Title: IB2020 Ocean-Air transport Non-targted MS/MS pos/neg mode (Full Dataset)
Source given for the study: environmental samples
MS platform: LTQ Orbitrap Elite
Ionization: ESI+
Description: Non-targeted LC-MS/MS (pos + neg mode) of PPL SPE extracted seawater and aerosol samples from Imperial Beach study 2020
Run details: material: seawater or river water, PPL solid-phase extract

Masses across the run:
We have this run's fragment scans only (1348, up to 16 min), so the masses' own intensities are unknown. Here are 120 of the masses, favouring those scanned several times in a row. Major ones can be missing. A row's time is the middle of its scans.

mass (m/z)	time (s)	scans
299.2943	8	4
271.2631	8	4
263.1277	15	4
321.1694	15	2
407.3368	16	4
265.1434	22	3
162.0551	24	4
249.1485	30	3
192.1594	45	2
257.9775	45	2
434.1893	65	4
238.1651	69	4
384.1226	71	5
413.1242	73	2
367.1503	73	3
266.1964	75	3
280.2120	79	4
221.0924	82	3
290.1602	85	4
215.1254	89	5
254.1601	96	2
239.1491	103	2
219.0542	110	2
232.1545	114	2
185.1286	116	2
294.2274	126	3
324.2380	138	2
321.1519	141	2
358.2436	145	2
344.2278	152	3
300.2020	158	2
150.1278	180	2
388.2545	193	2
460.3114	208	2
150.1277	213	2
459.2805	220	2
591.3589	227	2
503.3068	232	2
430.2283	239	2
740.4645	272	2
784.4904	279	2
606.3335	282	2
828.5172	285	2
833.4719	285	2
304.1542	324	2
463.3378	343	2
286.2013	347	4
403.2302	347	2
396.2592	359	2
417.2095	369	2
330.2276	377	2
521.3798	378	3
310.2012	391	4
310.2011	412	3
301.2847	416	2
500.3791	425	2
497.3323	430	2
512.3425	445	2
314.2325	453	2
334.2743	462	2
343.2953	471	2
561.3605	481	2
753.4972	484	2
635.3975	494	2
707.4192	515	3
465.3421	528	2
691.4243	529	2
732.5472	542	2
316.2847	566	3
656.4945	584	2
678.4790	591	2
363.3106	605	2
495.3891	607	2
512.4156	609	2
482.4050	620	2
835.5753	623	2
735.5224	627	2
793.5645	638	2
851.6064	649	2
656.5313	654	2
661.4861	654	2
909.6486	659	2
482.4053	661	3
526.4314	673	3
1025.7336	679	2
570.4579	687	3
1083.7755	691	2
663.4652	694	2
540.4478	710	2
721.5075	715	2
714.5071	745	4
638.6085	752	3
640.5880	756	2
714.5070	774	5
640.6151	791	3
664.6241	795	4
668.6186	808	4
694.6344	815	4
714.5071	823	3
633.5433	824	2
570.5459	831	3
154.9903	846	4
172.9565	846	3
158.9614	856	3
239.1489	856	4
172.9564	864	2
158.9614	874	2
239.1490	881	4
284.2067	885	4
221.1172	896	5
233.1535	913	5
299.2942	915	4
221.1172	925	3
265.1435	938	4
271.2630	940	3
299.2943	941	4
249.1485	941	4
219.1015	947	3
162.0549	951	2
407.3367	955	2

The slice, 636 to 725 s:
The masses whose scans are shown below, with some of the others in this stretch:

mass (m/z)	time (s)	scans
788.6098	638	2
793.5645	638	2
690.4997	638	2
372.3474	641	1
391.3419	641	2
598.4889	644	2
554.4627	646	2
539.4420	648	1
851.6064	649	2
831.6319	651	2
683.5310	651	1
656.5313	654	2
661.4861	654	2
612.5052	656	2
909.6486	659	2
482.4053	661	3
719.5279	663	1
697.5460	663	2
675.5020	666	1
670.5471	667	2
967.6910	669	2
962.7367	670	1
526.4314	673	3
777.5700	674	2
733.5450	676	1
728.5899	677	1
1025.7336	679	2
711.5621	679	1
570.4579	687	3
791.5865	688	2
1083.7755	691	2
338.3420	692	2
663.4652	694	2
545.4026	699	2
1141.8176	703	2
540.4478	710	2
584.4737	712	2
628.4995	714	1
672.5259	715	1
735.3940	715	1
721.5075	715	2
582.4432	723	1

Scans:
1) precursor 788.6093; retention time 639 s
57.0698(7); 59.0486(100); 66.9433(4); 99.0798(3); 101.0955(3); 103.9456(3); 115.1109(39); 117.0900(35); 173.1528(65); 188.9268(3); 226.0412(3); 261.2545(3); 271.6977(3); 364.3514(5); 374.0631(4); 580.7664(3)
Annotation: Likely formula C40H82O13 ([M+NH4]+, ion C40H86NO13+). Confidence 0.85. Likely class: Organooxygen compounds.
Peaks:
m/z 57.0698 C4H9+
m/z 59.0486 C3H7O+
m/z 115.1109 C7H15O+
m/z 117.0900 C6H13O2+
m/z 173.1528 C10H21O2+
Candidates for C40H82O13 [M+NH4]+, with the chance of each:
40% CCCCOCC(C)OCC(C)OCC(C)OCC(C)OCC(C)OCC(C)OCC(C)OCC(C)OCC(C)OCC(C)OCC(C)OCC(C)O
26% CCCCOC(C)COC(C)COC(C)COC(C)COC(C)COC(C)COC(C)COC(C)COC(C)COC(C)COC(C)COC(C)CO
34% something else

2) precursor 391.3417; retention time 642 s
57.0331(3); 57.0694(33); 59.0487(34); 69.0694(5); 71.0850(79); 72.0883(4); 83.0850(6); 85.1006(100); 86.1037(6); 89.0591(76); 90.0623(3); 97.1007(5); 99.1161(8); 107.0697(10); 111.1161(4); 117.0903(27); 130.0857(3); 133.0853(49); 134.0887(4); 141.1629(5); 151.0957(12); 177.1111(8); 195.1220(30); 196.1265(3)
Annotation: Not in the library, but it fragments like 3,6,9,12-Tetraoxatetracosan-1-ol (CCCCCCCCCCCCOCCOCCOCCOCCO) offset by +28.0313 = +C2H4. So [M+H]+ of C22H46O5. The scaffold is a hypothesis.
Peaks:
m/z 57.0694 C4H9+
m/z 69.0694 C5H9+
m/z 71.0850 C5H11+
m/z 83.0850 C6H11+
m/z 85.1006 C6H13+
m/z 97.1007 C7H13+
m/z 99.1161 C7H15+
m/z 107.0697 C4H11O3+
m/z 111.1161 C8H15+
m/z 117.0903 C6H13O2+
m/z 141.1629 C10H21+
m/z 151.0957 C6H15O4+
m/z 195.1220 C8H19O5+

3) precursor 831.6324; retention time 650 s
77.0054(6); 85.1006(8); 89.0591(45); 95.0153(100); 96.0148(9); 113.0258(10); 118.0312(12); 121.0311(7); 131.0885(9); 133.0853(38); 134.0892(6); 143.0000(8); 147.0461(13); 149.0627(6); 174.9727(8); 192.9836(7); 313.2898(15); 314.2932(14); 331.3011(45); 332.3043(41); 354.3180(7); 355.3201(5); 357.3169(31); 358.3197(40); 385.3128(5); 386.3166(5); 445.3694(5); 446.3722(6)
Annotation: By mass alone: 133.0853 C6H13O3+, 89.0591 C4H9O2+, 85.1006 C6H13+.

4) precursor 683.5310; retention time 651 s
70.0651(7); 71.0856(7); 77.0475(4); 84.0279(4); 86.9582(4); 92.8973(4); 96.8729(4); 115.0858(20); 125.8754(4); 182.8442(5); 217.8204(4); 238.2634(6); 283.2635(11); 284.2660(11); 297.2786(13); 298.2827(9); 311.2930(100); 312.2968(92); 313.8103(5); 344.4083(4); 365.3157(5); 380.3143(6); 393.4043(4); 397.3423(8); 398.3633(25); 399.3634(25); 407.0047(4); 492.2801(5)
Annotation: Ion formula probably C36H75O11+. Another ion of the same compound would help confirm this.

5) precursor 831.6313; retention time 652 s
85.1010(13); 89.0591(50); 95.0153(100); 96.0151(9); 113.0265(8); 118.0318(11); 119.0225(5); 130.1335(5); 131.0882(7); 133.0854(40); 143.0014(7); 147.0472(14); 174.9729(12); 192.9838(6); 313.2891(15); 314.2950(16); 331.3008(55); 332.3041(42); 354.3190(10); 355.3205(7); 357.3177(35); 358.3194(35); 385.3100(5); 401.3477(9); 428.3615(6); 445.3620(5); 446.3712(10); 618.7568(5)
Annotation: By mass alone: 133.0854 C6H13O3+, 89.0591 C4H9O2+, 85.1010 C6H13+.

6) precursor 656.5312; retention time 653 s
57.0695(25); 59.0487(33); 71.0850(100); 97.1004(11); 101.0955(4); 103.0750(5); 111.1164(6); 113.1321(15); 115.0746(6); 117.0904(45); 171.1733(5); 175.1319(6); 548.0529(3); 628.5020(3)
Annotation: Likely formula C34H70O10 ([M+NH4]+, ion C34H74NO10+). Confidence 0.82. Likely class: Organooxygen compounds.
Peaks:
m/z 57.0695 C4H9+
m/z 59.0487 C3H7O+
m/z 71.0850 C5H11+
m/z 97.1004 C7H13+
m/z 101.0955 C6H13O+
m/z 103.0750 C5H11O2+
m/z 111.1164 C8H15+
m/z 113.1321 C8H17+
m/z 115.0746 C6H11O2+
m/z 117.0904 C6H13O2+
m/z 171.1733 C11H23O+
m/z 175.1319 C9H19O3+

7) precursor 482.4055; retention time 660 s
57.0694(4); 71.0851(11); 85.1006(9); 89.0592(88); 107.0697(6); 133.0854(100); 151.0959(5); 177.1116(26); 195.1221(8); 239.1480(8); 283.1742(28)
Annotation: Likely formula C25H52O7 ([M+NH4]+, ion C25H56NO7+). Confidence 0.88. Likely class: Organooxygen compounds.
Peaks:
m/z 57.0694 C4H9+
m/z 71.0851 C5H11+
m/z 85.1006 C6H13+
m/z 107.0697 C4H11O3+
m/z 151.0959 C6H15O4+
m/z 195.1221 C8H19O5+
m/z 239.1480 C10H23O6+
m/z 283.1742 C12H27O7+
Candidates for C25H52O7 [M+NH4]+, with the chance of each:
27% CCCCCCCCCCCCCOCCOCCOCCOCCOCCOCCO
8% CCCCCCCCCCCC(C)OCCOCCOCCOCCOCCOCCO (in silico)
65% something else

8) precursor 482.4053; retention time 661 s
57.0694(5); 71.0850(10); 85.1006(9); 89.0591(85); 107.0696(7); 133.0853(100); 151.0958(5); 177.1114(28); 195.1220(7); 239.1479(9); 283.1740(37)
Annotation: Likely formula C25H52O7 ([M+NH4]+, ion C25H56NO7+). Confidence 0.89. Likely class: Organooxygen compounds.
Peaks:
m/z 57.0694 C4H9+
m/z 71.0850 C5H11+
m/z 85.1006 C6H13+
m/z 107.0696 C4H11O3+
m/z 151.0958 C6H15O4+
m/z 195.1220 C8H19O5+
m/z 239.1479 C10H23O6+
m/z 283.1740 C12H27O7+
Candidates for C25H52O7 [M+NH4]+, with the chance of each:
27% CCCCCCCCCCCCCOCCOCCOCCOCCOCCOCCO
8% CCCCCCCCCCCC(C)OCCOCCOCCOCCOCCOCCO (in silico)
65% something else

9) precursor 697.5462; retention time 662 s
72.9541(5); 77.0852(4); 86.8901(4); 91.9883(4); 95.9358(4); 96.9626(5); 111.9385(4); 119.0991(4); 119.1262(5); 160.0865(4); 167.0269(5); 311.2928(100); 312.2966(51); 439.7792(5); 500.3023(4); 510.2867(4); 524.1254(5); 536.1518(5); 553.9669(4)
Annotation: Ion formula probably C37H77O11+. Another ion of the same compound would help confirm this. Confidence 0.73.
Peaks:
m/z 311.2928 C20H39O2+

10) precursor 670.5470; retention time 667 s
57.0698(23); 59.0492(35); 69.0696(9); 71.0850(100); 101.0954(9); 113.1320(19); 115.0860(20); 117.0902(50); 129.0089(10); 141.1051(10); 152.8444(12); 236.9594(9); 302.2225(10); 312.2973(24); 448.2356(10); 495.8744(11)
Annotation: Likely formula C35H72O10 ([M+NH4]+, ion C35H76NO10+). Confidence 0.90. Likely class: Organooxygen compounds.
Peaks:
m/z 57.0698 C4H9+
m/z 59.0492 C3H7O+
m/z 69.0696 C5H9+
m/z 71.0850 C5H11+
m/z 101.0954 C6H13O+
m/z 113.1320 C8H17+
m/z 117.0902 C6H13O2+
Candidates for C35H72O10 [M+NH4]+, with the chance of each:
13% CCCCCCCCOCC(C)OCC(C)OCC(C)OCC(C)OCC(C)OCC(C)OCC(C)OCC(C)OCC(C)O (in silico)
87% something else

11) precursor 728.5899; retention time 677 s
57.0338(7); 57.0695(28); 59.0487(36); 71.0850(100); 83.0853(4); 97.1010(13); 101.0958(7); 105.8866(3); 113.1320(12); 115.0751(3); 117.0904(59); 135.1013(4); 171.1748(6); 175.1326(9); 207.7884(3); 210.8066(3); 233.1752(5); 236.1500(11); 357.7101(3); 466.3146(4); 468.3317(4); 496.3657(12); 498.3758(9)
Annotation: Likely formula C38H78O11 ([M+NH4]+, ion C38H82NO11+). Confidence 0.91. Likely class: Organooxygen compounds.
Peaks:
m/z 57.0338 C3H5O+
m/z 57.0695 C4H9+
m/z 59.0487 C3H7O+
m/z 71.0850 C5H11+
m/z 83.0853 C6H11+
m/z 97.1010 C7H13+
m/z 101.0958 C6H13O+
m/z 113.1320 C8H17+
m/z 117.0904 C6H13O2+
m/z 175.1326 C9H19O3+
Candidates for C38H78O11 [M+NH4]+, with the chance of each:
14% CCCCCCCCOC(C)COC(C)COC(C)COC(C)COC(C)COC(C)COC(C)COC(C)COC(C)COC(C)CO
9% CCCCCCCCOCC(C)OCC(C)OCC(C)OCC(C)OCC(C)OCC(C)OCC(C)OCC(C)OCC(C)OCC(C)O (in silico)
77% something else

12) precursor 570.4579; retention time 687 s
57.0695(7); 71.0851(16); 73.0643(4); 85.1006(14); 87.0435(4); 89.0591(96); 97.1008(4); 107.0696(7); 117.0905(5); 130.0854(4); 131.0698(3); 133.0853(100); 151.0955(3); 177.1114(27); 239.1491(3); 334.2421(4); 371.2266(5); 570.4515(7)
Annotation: [M+NH4]+ of C29H60O9; a weak lead is CCCCCCCCCCCCCOCCOCCOCCOCCOCCOCCOCCOCCO or something close to it. Confidence 0.52. Likely class: Organooxygen compounds.
Peaks:
m/z 57.0695 C4H9+
m/z 71.0851 C5H11+
m/z 85.1006 C6H13+
m/z 87.0435 C4H7O2+
m/z 89.0591 C4H9O2+
m/z 107.0696 C4H11O3+
m/z 117.0905 C6H13O2+
m/z 133.0853 C6H13O3+
m/z 177.1114 C8H17O4+
m/z 371.2266 C16H35O9+
m/z 570.4515 C29H64NO9+ (precursor)
Candidates for C29H60O9 [M+NH4]+, with the chance of each:
32% CCCCCCCCCCCCCOCCOCCOCCOCCOCCOCCOCCOCCO
10% CC(C)CCCCCCCCCCOCCOCCOCCOCCOCCOCCOCCOCCO
58% something else

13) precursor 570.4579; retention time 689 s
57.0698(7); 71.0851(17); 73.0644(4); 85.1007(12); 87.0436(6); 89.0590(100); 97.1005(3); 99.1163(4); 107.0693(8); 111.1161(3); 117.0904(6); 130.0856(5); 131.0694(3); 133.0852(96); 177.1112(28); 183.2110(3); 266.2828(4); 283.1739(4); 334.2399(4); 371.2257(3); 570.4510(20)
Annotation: [M+NH4]+ of C29H60O9; a weak lead is CCCCCCCCCCCCCOCCOCCOCCOCCOCCOCCOCCOCCO or something close to it. Confidence 0.52. Likely class: Organooxygen compounds.
Peaks:
m/z 57.0698 C4H9+
m/z 71.0851 C5H11+
m/z 85.1007 C6H13+
m/z 87.0436 C4H7O2+
m/z 89.0590 C4H9O2+
m/z 107.0693 C4H11O3+
m/z 117.0904 C6H13O2+
m/z 133.0852 C6H13O3+
m/z 177.1112 C8H17O4+
m/z 570.4510 C29H64NO9+ (precursor)
Candidates for C29H60O9 [M+NH4]+, with the chance of each:
32% CCCCCCCCCCCCCOCCOCCOCCOCCOCCOCCOCCOCCO
10% CC(C)CCCCCCCCCCOCCOCCOCCOCCOCCOCCOCCOCCO
58% something else

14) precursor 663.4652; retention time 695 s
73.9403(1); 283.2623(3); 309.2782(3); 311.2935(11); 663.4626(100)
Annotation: Likely formula C33H68O11 ([M+Na]+, ion C33H68NaO11+). Another ion of the same compound would help confirm this. Confidence 0.71.
Peaks:
m/z 283.2623 C18H35O2+
m/z 309.2782 C20H37O2+
m/z 311.2935 C20H39O2+
m/z 663.4626 C33H68NaO11+ (precursor)

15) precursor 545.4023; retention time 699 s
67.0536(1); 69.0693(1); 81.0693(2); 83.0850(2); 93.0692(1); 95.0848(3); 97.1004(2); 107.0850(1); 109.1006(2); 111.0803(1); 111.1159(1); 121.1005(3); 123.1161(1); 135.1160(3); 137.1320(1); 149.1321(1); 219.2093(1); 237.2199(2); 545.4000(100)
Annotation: Likely formula C28H58O8 ([M+Na]+, ion C28H58NaO8+). Confidence 0.82. Likely class: Organooxygen compounds. Another ion of the same compound would help confirm this.
Peaks:
m/z 67.0536 C5H7+
m/z 69.0693 C5H9+
m/z 81.0693 C6H9+
m/z 83.0850 C6H11+
m/z 93.0692 C7H9+
m/z 95.0848 C7H11+
m/z 97.1004 C7H13+
m/z 107.0850 C8H11+
m/z 109.1006 C8H13+
m/z 111.0803 C7H11O+
m/z 111.1159 C8H15+
m/z 121.1005 C9H13+
m/z 123.1161 C9H15+
m/z 135.1160 C10H15+
m/z 137.1320 C10H17+
m/z 149.1321 C11H17+
m/z 219.2093 C16H27+
m/z 237.2199 C16H29O+
m/z 545.4000 C28H58NaO8+ (precursor)

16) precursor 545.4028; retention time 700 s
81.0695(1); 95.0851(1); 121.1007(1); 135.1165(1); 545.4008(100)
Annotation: Likely formula C28H58O8 ([M+Na]+, ion C28H58NaO8+). Confidence 0.87. Likely class: Organooxygen compounds. Another ion of the same compound would help confirm this.
Peaks:
m/z 81.0695 C6H9+
m/z 95.0851 C7H11+
m/z 121.1007 C9H13+
m/z 135.1165 C10H15+
m/z 545.4008 C28H58NaO8+ (precursor)

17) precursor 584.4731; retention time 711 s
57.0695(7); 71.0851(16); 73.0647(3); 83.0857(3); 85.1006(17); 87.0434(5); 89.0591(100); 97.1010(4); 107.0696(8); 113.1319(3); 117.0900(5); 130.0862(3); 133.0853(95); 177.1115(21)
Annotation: [M+NH4]+ of C30H62O9; a weak lead is CCCCCCCCCCCCCCOCCOCCOCCOCCOCCOCCOCCOCCO or something close to it. Confidence 0.63. Likely class: Organooxygen compounds.
Peaks:
m/z 57.0695 C4H9+
m/z 71.0851 C5H11+
m/z 85.1006 C6H13+
m/z 87.0434 C4H7O2+
m/z 89.0591 C4H9O2+
m/z 107.0696 C4H11O3+
m/z 117.0900 C6H13O2+
m/z 133.0853 C6H13O3+
m/z 177.1115 C8H17O4+

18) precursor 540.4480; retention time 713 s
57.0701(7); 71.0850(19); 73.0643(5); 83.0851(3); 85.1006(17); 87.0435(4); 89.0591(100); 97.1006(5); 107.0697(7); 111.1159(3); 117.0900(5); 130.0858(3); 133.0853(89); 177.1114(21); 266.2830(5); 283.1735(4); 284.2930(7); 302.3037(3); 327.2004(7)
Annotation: [M+NH4]+ of C28H58O8; a weak lead is CCCCCCCCCCCCCCOCCOCCOCCOCCOCCOCCOCCO or something close to it. Confidence 0.52. Likely class: Organooxygen compounds.
Peaks:
m/z 57.0701 C4H9+
m/z 71.0850 C5H11+
m/z 73.0643 C4H9O+
m/z 85.1006 C6H13+
m/z 87.0435 C4H7O2+
m/z 97.1006 C7H13+
m/z 107.0697 C4H11O3+
m/z 117.0900 C6H13O2+
m/z 266.2830 C18H36N+
m/z 284.2930 C18H38NO+
m/z 327.2004 C14H31O8+
Candidates for C28H58O8 [M+NH4]+, with the chance of each:
33% CCCCCCCCCCCCCCOCCOCCOCCOCCOCCOCCOCCO
67% something else

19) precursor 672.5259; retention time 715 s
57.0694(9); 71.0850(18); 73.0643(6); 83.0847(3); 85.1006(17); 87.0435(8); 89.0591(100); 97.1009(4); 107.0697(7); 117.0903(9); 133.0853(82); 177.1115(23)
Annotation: [M+NH4]+ of C34H70O11; a weak lead is CCCCCCCCCCCCCCOCCOCCOCCOCCOCCOCCOCCOCCOCCOCCO or something close to it. Confidence 0.53. Likely class: Organooxygen compounds.
Peaks:
m/z 57.0694 C4H9+
m/z 71.0850 C5H11+
m/z 73.0643 C4H9O+
m/z 85.1006 C6H13+
m/z 87.0435 C4H7O2+
m/z 89.0591 C4H9O2+
m/z 107.0697 C4H11O3+
m/z 117.0903 C6H13O2+
m/z 133.0853 C6H13O3+
m/z 177.1115 C8H17O4+
Candidates for C34H70O11 [M+NH4]+, with the chance of each:
36% CCCCCCCCCCCCCCOCCOCCOCCOCCOCCOCCOCCOCCOCCOCCO
64% something else

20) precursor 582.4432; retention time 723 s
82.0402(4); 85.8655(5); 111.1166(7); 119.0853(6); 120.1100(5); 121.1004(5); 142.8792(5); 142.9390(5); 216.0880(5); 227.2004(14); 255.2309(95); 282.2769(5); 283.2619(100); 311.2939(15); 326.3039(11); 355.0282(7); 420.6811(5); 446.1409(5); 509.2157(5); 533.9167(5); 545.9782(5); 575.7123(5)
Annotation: Ranked ion formulas (unconfirmed): C37H61NO2P+ 0.15. By mass alone: 119.0853 C9H11+, 111.1166 C8H15+.

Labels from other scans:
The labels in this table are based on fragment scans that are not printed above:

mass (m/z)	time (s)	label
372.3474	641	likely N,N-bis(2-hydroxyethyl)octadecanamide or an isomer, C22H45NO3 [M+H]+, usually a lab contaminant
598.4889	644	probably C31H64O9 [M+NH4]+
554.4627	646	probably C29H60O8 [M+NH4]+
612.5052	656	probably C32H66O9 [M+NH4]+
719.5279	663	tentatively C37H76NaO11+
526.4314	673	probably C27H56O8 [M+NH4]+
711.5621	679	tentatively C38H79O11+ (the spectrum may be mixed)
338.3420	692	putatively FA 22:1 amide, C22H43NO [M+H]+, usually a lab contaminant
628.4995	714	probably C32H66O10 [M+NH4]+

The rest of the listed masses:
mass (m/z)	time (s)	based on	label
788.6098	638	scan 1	probably C40H82O13 [M+NH4]+
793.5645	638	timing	probably [M+Na]+ of the molecule that gives 788.6098 (C40H82O13)
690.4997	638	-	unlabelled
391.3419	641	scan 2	probably C22H46O5 [M+H]+
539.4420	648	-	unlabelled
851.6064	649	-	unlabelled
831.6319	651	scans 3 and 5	unlabelled
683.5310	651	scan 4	tentatively C36H75O11+
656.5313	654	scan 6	probably C34H70O10 [M+NH4]+
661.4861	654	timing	probably [M+Na]+ of the molecule that gives 656.5313 (C34H70O10)
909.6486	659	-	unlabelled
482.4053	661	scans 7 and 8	probably C25H52O7 [M+NH4]+
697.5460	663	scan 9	tentatively C37H77O11+
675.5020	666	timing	probably [M+Na]+ of the molecule that gives 670.5471 (C35H72O10)
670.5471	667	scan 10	probably C35H72O10 [M+NH4]+
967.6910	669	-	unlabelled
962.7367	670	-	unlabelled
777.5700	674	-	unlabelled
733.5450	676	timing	probably [M+Na]+ of the molecule that gives 728.5899 (C38H78O11)
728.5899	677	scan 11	probably C38H78O11 [M+NH4]+
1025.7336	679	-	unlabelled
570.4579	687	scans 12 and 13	tentatively CCCCCCCCCCCCCOCCOCCOCCOCCOCCOCCOCCOCCO or an isomer, C29H60O9 [M+NH4]+, usually a lab contaminant
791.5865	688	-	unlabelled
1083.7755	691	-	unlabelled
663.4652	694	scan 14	probably C33H68O11 [M+Na]+
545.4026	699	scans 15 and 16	probably C28H58O8 [M+Na]+
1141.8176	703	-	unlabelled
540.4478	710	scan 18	tentatively CCCCCCCCCCCCCCOCCOCCOCCOCCOCCOCCOCCO or an isomer, C28H58O8 [M+NH4]+, usually a lab contaminant
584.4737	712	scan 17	tentatively CCCCCCCCCCCCCCOCCOCCOCCOCCOCCOCCOCCOCCO or an isomer, C30H62O9 [M+NH4]+, usually a lab contaminant
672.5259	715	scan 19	tentatively CCCCCCCCCCCCCCOCCOCCOCCOCCOCCOCCOCCOCCOCCOCCO or an isomer, C34H70O11 [M+NH4]+, usually a lab contaminant
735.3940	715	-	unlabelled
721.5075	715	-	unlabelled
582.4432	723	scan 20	unlabelled

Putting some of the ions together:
- At 638 s, 2 masses probably come from one molecule, C40H82O13: 788.6098 [M+NH4]+ and 793.5645 [M+Na]+.
- At 654 s, 2 masses probably come from one molecule, C34H70O10: 656.5313 [M+NH4]+ and 661.4861 [M+Na]+.
- At 667 s, 2 masses probably come from one molecule, C35H72O10: 670.5471 [M+NH4]+ and 675.5020 [M+Na]+.
- At 677 s, 2 masses probably come from one molecule, C38H78O11: 728.5899 [M+NH4]+ and 733.5450 [M+Na]+.